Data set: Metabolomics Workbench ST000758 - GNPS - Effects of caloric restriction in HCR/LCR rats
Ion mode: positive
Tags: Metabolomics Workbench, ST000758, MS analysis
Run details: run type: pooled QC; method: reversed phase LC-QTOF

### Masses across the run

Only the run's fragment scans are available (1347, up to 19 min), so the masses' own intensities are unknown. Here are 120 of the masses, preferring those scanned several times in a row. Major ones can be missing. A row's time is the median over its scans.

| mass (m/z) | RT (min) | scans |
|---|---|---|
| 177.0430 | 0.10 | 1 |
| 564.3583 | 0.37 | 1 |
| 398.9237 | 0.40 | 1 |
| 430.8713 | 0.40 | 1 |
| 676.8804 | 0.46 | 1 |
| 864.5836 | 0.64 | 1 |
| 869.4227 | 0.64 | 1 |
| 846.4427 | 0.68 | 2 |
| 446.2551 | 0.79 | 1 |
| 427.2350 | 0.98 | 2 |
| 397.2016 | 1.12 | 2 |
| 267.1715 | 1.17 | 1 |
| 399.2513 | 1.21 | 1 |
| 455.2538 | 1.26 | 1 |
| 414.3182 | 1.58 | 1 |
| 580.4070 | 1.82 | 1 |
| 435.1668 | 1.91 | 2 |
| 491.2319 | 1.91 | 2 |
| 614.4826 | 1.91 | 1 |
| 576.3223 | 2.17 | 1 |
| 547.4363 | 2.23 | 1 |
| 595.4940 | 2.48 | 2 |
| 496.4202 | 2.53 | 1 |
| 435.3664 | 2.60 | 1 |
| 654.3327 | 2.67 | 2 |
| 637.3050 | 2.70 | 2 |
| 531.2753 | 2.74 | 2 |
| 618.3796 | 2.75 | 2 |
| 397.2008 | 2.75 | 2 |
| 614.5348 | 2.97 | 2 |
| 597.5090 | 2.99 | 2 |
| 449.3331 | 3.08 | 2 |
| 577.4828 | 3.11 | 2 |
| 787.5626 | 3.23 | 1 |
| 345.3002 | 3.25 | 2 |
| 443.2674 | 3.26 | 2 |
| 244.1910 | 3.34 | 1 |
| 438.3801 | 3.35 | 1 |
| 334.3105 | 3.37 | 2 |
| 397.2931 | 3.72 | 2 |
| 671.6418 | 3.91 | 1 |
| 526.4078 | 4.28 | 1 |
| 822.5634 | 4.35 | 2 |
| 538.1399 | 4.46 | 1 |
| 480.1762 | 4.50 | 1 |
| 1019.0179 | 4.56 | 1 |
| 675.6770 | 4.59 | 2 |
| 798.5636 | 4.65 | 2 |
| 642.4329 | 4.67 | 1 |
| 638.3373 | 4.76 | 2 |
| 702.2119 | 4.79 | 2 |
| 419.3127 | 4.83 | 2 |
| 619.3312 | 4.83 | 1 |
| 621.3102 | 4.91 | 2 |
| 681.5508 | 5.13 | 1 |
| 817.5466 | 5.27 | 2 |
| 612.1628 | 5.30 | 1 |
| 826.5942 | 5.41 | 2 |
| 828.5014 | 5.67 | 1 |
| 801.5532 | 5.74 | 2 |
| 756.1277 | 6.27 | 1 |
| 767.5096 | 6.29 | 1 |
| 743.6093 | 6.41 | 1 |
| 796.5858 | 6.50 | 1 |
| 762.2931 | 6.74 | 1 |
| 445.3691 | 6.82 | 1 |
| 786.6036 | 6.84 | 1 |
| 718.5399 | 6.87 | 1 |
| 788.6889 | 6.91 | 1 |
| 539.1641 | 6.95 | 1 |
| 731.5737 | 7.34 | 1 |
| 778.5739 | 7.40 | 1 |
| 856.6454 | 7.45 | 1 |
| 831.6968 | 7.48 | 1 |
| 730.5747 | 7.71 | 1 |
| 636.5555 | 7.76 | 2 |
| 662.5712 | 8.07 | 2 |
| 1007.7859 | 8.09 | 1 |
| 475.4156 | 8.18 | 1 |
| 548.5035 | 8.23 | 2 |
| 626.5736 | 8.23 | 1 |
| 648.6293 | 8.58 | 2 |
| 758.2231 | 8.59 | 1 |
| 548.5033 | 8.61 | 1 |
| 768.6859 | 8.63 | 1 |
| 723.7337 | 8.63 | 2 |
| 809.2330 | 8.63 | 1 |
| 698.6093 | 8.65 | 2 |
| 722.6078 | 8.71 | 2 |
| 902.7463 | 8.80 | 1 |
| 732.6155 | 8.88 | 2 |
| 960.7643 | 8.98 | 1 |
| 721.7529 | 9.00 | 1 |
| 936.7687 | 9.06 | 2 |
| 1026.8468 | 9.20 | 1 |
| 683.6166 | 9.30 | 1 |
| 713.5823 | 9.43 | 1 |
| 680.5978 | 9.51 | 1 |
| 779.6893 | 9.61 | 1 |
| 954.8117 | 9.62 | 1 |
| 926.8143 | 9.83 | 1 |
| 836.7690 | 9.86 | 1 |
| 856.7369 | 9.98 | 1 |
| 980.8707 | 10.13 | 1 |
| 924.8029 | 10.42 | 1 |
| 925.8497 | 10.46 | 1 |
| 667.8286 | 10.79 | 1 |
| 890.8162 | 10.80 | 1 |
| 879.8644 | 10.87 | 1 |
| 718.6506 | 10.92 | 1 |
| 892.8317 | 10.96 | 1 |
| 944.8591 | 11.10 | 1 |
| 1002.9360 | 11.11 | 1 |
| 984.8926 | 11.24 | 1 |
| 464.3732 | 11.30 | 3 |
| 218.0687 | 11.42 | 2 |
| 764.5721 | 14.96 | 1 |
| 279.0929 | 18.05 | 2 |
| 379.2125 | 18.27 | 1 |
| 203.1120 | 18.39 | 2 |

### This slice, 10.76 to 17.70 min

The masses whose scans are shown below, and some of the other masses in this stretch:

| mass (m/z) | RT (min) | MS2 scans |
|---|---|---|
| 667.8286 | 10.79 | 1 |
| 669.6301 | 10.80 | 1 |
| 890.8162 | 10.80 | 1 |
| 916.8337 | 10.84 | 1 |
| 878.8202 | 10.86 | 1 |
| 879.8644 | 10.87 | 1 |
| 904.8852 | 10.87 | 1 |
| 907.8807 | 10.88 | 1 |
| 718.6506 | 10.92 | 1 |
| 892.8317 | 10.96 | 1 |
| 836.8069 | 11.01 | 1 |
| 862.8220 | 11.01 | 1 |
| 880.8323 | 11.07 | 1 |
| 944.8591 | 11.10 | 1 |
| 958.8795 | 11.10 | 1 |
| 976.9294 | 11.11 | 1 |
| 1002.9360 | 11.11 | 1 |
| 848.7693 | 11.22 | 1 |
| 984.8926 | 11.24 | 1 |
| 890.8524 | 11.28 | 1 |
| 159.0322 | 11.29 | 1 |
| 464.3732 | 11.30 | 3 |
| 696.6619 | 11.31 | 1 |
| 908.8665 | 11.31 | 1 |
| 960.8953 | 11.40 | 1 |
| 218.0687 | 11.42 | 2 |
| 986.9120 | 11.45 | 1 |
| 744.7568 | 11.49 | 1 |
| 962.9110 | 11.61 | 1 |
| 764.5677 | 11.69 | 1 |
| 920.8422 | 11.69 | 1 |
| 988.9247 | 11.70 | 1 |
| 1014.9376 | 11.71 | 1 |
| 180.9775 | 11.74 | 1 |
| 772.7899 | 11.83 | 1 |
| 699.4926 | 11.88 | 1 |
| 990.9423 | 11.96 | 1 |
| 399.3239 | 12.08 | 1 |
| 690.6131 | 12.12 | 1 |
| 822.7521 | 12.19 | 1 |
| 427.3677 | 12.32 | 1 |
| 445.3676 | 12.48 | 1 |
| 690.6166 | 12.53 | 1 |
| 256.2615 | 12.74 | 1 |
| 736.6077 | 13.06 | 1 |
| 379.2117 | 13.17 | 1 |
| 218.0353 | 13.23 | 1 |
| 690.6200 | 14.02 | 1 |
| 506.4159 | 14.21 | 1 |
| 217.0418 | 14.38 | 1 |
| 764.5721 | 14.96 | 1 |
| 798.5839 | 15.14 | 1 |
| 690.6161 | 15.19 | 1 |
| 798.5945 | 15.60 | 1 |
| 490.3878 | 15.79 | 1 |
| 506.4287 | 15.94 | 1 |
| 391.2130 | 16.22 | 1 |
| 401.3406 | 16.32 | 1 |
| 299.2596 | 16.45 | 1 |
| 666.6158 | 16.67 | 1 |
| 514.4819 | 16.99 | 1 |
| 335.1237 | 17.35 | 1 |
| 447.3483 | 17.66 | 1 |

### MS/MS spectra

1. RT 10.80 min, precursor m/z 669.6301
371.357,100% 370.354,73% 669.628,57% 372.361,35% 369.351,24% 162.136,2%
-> Candidate ion formulas, none certain: C44H81N2O2+, score 0.70.

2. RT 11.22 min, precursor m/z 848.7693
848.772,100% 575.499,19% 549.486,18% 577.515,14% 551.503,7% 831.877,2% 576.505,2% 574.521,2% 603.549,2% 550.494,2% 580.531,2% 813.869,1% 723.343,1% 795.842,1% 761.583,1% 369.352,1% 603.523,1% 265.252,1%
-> Composition C53H102NO6+; not identified further. A better scan would help confirm this.

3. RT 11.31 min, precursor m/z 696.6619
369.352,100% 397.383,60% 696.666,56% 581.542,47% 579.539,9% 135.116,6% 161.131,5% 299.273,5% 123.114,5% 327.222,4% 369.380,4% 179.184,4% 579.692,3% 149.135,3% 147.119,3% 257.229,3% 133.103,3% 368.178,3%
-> [M+NH4]+ of CE 20:1, C47H82O2 (rule-based lipid annotation).
Peak formulas, by exact mass: 696.666 C47H86NO2+ precursor | 397.383 C29H49+ | 369.352 C27H45+ | 299.273 C22H35+ | 135.116 C10H15+

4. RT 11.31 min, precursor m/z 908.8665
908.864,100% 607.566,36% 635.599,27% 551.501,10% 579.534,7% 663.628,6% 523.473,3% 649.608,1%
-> Level 3: TG 54:0 | C57H110O6 | [M+NH4]+.
Peak formulas, by exact mass: 908.864 C57H114NO6+ precursor | 663.628 C43H83O4+ | 635.599 C41H79O4+ | 607.566 C39H75O4+ | 579.534 C37H71O4+ | 551.501 C35H67O4+ | 523.473 C33H63O4+

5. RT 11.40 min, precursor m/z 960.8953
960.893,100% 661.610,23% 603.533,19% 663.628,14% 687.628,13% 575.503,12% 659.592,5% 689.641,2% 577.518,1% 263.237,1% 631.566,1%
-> [M+NH4]+ of TG 58:2, C61H114O6 (rule-based lipid annotation).
Peak formulas, by exact mass: 960.893 C61H118NO6+ precursor | 687.628 C45H83O4+ | 663.628 C43H83O4+ | 661.610 C43H81O4+ | 603.533 C39H71O4+ | 577.518 C37H69O4+ | 575.503 C37H67O4+

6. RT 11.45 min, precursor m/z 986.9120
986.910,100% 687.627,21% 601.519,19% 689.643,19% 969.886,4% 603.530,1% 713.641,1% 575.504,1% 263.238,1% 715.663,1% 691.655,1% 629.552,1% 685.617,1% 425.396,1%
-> triacylglycerol; TG 60:3; C63H116O6; [M+NH4]+.
Peak formulas, by exact mass: 986.910 C63H120NO6+ precursor | 969.886 C63H117O6+ (loss of NH3) | 713.641 C47H85O4+ | 689.643 C45H85O4+ | 687.627 C45H83O4+ | 601.519 C39H69O4+ | 575.504 C37H67O4+

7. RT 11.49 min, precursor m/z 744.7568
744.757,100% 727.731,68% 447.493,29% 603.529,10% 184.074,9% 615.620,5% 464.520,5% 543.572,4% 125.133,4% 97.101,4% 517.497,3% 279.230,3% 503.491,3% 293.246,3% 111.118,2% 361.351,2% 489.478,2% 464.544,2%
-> C50H98NO2+; most likely C50H94O2 as [M+NH4]+. No structure assigned. Estimated probability 0.79.
Peak formulas, by exact mass: 744.757 C50H98NO2+ precursor | 727.731 C50H95O2+ (loss of NH3) | 517.497 C35H65O2+ | 464.520 C32H66N+ | 447.493 C32H63+ | 125.133 C9H17+ | 97.101 C7H13+
Chance of each structure for C50H94O2 [M+NH4]+: dotriacontyl (9Z,12Z,15Z)-octadeca-9,12,15-trienoate, CCC=CCC=CCC=CCCCCCCCC(=O)OCCCCCCCCCCCCCCCCCCCCCCCCCCCCCCCC 28% | CCC=CCC=CCC=CCCCCCCCC(=O)OCCCCCCCCCCCCCCCCCCCCCCCCCCCCC(C)CC 8% | CCC=CCC=CCC=CCCCCCCCC(=O)OCCCCCCCCCCCCCCCCCCCCCCCCCCCCCC(C)C 7% | other 57%

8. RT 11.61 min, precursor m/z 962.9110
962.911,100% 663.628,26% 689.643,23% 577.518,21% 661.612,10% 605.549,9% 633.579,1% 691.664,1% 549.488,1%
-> triacylglycerol; TG 58:1; C61H116O6; [M+NH4]+. Only the total of carbons and double bonds is known.
Peak formulas, by exact mass: 962.911 C61H120NO6+ precursor | 689.643 C45H85O4+ | 663.628 C43H83O4+ | 661.612 C43H81O4+ | 633.579 C41H77O4+ | 605.549 C39H73O4+ | 577.518 C37H69O4+

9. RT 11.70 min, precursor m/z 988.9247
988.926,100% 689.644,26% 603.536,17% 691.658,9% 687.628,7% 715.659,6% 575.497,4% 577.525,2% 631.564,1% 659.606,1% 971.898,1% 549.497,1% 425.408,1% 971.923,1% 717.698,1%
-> Level 3: TG 60:2 | C63H118O6 | [M+NH4]+.
Peak formulas, by exact mass: 988.926 C63H122NO6+ precursor | 715.659 C47H87O4+ | 691.658 C45H87O4+ | 689.644 C45H85O4+ | 687.628 C45H83O4+ | 631.564 C41H75O4+ | 603.536 C39H71O4+

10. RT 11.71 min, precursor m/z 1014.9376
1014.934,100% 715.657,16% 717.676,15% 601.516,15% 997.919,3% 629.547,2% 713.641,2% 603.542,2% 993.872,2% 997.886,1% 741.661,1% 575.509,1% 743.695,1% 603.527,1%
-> triacylglycerol; TG 62:3; C65H120O6; [M+NH4]+.
Peak formulas, by exact mass: 1014.934 C65H124NO6+ precursor | 997.919 C65H121O6+ (loss of NH3) | 743.695 C49H91O4+ | 717.676 C47H89O4+ | 715.657 C47H87O4+ | 713.641 C47H85O4+

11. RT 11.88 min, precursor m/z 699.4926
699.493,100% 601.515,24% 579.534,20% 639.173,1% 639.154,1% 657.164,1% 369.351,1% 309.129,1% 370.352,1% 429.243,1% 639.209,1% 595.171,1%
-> C37H73NaO8P+; most likely C37H73O8P as [M+Na]+. No structure assigned. Estimated probability 0.98. Likely class: Glycerophospholipids.
Peak formulas, by exact mass: 699.493 C37H73NaO8P+ precursor | 601.515 C37H70NaO4+ (loss of H3PO4) | 579.534 C35H72NaO4+

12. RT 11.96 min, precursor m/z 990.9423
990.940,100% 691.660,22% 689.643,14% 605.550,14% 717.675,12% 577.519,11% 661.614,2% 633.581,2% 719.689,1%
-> Level 3: TG 60:1 | C63H120O6 | [M+NH4]+.
Peak formulas, by exact mass: 990.940 C63H124NO6+ precursor | 717.675 C47H89O4+ | 691.660 C45H87O4+ | 689.643 C45H85O4+ | 661.614 C43H81O4+ | 633.581 C41H77O4+ | 605.550 C39H73O4+ | 577.519 C37H69O4+

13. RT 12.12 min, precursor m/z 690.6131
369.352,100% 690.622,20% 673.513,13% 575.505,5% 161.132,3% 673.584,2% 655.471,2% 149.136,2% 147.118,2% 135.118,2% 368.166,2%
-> A weak lead: CE 20:4, C47H76O2, [M+NH4]+. Estimated probability 0.64.
Peak formulas, by exact mass: 690.622 C47H80NO2+ precursor | 369.352 C27H45+

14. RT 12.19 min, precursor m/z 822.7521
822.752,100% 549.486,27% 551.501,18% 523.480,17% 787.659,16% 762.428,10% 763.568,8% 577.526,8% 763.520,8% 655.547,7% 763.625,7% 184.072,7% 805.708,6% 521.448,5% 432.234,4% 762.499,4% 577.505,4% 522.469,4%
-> Lipid: TG 48:1 (C51H96O6, [M+NH4]+). Sum composition; the individual chains are not resolved.
Peak formulas, by exact mass: 822.752 C51H100NO6+ precursor | 577.505 C36H67NO4+• | 549.486 C35H65O4+

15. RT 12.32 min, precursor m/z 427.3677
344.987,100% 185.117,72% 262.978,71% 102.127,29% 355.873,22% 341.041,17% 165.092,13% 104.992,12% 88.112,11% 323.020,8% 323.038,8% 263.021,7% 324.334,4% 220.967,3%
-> Low-mass fragments fit 165.092 C10H13O2+, 102.127 C6H16N+, 88.112 C5H14N+.

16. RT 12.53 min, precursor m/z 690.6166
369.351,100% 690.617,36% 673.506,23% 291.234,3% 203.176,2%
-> cholesteryl ester; CE 20:4; C47H76O2; [M+NH4]+. Double-bond position and branching are not determined.
Peak formulas, by exact mass: 690.617 C47H80NO2+ precursor | 369.351 C27H45+

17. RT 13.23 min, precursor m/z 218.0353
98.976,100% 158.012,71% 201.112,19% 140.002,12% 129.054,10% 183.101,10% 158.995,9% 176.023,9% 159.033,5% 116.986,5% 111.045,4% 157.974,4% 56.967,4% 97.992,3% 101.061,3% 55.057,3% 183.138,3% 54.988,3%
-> Likely calcium adduct ion: CaC6H12NO5+. Estimated probability 0.62.

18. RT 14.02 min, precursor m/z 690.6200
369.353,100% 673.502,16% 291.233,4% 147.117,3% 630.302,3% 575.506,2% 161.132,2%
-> CE 20:4, C47H76O2, [M+NH4]+; cholesteryl ester by its class-specific fragments.
Peak formulas, by exact mass: 369.353 C27H45+ | 291.233 C19H31O2+

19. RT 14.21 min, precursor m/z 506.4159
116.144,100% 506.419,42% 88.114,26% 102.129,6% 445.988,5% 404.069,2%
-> Low-mass fragments fit 116.144 C7H18N+, 102.129 C6H16N+.

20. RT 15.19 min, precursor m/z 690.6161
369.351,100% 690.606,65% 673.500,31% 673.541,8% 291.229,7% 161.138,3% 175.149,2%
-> Level 3: CE 20:4 | C47H76O2 | [M+NH4]+.
Peak formulas, by exact mass: 369.351 C27H45+

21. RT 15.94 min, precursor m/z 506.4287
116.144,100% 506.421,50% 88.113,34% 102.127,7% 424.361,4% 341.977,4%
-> Low-mass fragments fit 116.144 C7H18N+, 102.127 C6H16N+, 88.113 C5H14N+. Candidate ion formulas, none certain: C30H56N3O3+, score 0.09.

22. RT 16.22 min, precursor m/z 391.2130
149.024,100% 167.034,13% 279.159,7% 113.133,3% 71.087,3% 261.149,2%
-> Candidate ion formulas, none certain: C22H31O6+, score 0.34.

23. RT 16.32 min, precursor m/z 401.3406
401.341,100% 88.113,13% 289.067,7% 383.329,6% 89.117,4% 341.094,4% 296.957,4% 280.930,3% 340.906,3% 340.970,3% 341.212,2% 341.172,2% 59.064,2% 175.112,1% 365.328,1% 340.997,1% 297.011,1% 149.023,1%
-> Neutral losses: H2O to 383.329. Low-mass fragments fit 88.113 C5H14N+.

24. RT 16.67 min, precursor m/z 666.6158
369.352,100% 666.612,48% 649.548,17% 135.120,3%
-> Lipid: CE 18:2 (C45H76O2, [M+NH4]+).
Peak formulas, by exact mass: 666.612 C45H80NO2+ precursor | 369.352 C27H45+

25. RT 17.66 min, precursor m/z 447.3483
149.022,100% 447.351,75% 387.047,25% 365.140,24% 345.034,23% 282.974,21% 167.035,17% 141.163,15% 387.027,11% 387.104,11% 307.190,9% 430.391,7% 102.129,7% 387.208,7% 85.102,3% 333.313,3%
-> C28H47O4+; most likely C28H46O4 as [M+H]+. No structure assigned.

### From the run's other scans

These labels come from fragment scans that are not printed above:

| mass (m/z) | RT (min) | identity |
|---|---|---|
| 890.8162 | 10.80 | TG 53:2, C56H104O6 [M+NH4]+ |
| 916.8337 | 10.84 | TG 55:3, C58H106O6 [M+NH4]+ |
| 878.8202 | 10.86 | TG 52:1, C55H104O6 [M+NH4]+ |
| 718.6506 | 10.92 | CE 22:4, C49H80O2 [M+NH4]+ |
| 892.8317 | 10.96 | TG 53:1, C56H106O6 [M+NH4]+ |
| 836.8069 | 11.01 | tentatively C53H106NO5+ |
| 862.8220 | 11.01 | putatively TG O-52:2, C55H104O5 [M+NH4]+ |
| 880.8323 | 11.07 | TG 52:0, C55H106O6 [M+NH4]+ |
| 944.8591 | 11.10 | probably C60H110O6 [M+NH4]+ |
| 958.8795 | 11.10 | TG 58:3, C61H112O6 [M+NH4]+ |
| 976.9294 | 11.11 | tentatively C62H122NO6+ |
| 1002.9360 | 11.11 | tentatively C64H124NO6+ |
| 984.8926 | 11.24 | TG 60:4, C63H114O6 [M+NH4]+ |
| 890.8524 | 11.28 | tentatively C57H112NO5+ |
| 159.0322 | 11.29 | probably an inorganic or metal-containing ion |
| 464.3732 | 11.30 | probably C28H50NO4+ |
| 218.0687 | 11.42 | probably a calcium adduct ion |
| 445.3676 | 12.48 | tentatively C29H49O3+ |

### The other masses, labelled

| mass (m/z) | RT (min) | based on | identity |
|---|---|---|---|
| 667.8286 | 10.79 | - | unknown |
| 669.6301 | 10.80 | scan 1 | unknown |
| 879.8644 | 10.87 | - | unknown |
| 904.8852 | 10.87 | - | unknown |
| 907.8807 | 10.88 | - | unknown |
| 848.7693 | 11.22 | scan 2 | probably C53H102NO6+ |
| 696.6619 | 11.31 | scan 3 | CE 20:1, C47H82O2 [M+NH4]+ |
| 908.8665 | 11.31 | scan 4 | TG 54:0, C57H110O6 [M+NH4]+ |
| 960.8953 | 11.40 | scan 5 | TG 58:2, C61H114O6 [M+NH4]+ |
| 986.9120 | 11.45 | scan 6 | TG 60:3, C63H116O6 [M+NH4]+ |
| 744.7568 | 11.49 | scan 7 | probably C50H94O2 [M+NH4]+ |
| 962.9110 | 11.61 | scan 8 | TG 58:1, C61H116O6 [M+NH4]+ |
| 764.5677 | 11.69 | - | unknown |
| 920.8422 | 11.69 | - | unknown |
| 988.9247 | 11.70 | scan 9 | TG 60:2, C63H118O6 [M+NH4]+ |
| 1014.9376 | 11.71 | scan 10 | TG 62:3, C65H120O6 [M+NH4]+ |
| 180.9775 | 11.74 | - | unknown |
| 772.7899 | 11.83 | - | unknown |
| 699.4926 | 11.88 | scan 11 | probably C37H73O8P [M+Na]+ |
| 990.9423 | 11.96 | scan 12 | TG 60:1, C63H120O6 [M+NH4]+ |
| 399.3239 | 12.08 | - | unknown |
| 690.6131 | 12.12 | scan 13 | tentatively CE 20:4, C47H76O2 [M+NH4]+ |
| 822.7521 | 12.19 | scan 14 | TG 48:1, C51H96O6 [M+NH4]+ |
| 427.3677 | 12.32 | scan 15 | unknown |
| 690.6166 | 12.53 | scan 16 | CE 20:4, C47H76O2 [M+NH4]+ |
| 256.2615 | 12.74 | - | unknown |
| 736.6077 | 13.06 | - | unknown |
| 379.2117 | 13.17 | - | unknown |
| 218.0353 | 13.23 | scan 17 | probably a calcium adduct ion |
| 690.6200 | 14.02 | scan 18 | CE 20:4, C47H76O2 [M+NH4]+ |
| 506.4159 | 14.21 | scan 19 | unknown |
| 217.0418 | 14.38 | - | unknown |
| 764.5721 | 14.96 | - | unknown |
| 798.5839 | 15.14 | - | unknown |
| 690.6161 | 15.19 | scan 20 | CE 20:4, C47H76O2 [M+NH4]+ |
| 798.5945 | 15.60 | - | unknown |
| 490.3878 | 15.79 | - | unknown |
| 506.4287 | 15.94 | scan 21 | unknown |
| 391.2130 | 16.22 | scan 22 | unknown |
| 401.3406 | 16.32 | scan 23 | unknown |
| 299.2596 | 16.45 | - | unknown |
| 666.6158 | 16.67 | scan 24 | CE 18:2, C45H76O2 [M+NH4]+ |
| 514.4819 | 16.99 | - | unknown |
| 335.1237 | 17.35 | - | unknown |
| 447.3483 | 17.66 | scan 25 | probably C28H46O4 [M+H]+ |